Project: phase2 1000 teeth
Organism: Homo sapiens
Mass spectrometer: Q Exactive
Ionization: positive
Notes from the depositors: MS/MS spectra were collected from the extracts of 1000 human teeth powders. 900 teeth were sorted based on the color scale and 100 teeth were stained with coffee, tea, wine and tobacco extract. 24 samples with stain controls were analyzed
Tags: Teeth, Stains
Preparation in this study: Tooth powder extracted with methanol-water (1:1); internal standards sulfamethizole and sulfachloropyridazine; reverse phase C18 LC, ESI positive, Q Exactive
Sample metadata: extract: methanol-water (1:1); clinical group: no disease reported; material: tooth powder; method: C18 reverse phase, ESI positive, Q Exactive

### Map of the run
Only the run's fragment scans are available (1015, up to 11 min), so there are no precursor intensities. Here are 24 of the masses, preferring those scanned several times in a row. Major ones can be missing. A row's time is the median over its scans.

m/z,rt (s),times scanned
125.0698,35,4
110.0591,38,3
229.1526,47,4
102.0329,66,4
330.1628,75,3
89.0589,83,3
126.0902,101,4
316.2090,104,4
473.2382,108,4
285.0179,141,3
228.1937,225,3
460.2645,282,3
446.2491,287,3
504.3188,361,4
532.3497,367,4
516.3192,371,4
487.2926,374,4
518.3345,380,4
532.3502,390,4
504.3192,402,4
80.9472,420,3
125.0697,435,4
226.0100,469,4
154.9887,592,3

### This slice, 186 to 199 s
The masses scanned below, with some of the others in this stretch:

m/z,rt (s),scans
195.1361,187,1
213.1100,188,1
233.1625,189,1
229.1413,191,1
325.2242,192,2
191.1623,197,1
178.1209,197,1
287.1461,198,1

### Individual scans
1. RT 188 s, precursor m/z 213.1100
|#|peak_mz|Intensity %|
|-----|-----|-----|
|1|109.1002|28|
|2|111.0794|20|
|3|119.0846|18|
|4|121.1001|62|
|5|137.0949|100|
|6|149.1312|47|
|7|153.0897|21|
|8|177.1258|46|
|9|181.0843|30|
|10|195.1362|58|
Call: Composition C11H17O4+; not identified further.
Peaks: m/z 181.0843 C10H13O3+; m/z 153.0897 C9H13O2+; m/z 137.0949 C9H13O+; m/z 121.1001 C9H13+; m/z 119.0846 C9H11+; m/z 111.0794 C7H11O+; m/z 109.1002 C8H13+

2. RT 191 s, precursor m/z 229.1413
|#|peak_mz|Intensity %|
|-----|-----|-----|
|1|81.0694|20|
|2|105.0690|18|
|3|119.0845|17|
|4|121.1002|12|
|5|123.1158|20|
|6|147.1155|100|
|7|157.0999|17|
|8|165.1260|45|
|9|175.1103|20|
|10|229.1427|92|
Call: C12H20O4, [M+H]+: FA 12:2;O2 or an isomer (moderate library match). Only the carbons, unsaturation and extra oxygens of the chain are known.
Peaks: m/z 229.1427 precursor; m/z 175.1103 C12H15O+; m/z 165.1260 C11H17O+; m/z 157.0999 C12H13+; m/z 147.1155 C11H15+; m/z 123.1158 C9H15+; m/z 121.1002 C9H13+; m/z 119.0845 C9H11+; m/z 105.0690 C8H9+; m/z 81.0694 C6H9+

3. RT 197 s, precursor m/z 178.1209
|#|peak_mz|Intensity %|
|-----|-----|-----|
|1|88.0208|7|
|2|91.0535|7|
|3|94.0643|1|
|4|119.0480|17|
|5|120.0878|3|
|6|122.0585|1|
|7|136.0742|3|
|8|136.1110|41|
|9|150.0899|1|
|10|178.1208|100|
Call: C11H16NO+; most likely C11H15NO as [M+H]+. No structure assigned.
Peaks: m/z 178.1208 precursor; m/z 136.1110 C9H14N+; m/z 136.0742 C8H10NO+; m/z 119.0480 C8H7O+; m/z 91.0535 C7H7+

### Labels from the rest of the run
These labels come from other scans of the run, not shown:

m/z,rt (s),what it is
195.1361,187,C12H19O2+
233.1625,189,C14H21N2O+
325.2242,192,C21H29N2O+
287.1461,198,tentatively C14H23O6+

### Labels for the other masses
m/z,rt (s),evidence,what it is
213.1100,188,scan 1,C11H17O4+
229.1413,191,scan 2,"tentatively FA 12:2;O2 or an isomer, C12H20O4 [M+H]+"
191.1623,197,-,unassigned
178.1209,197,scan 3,probably C11H15NO [M+H]+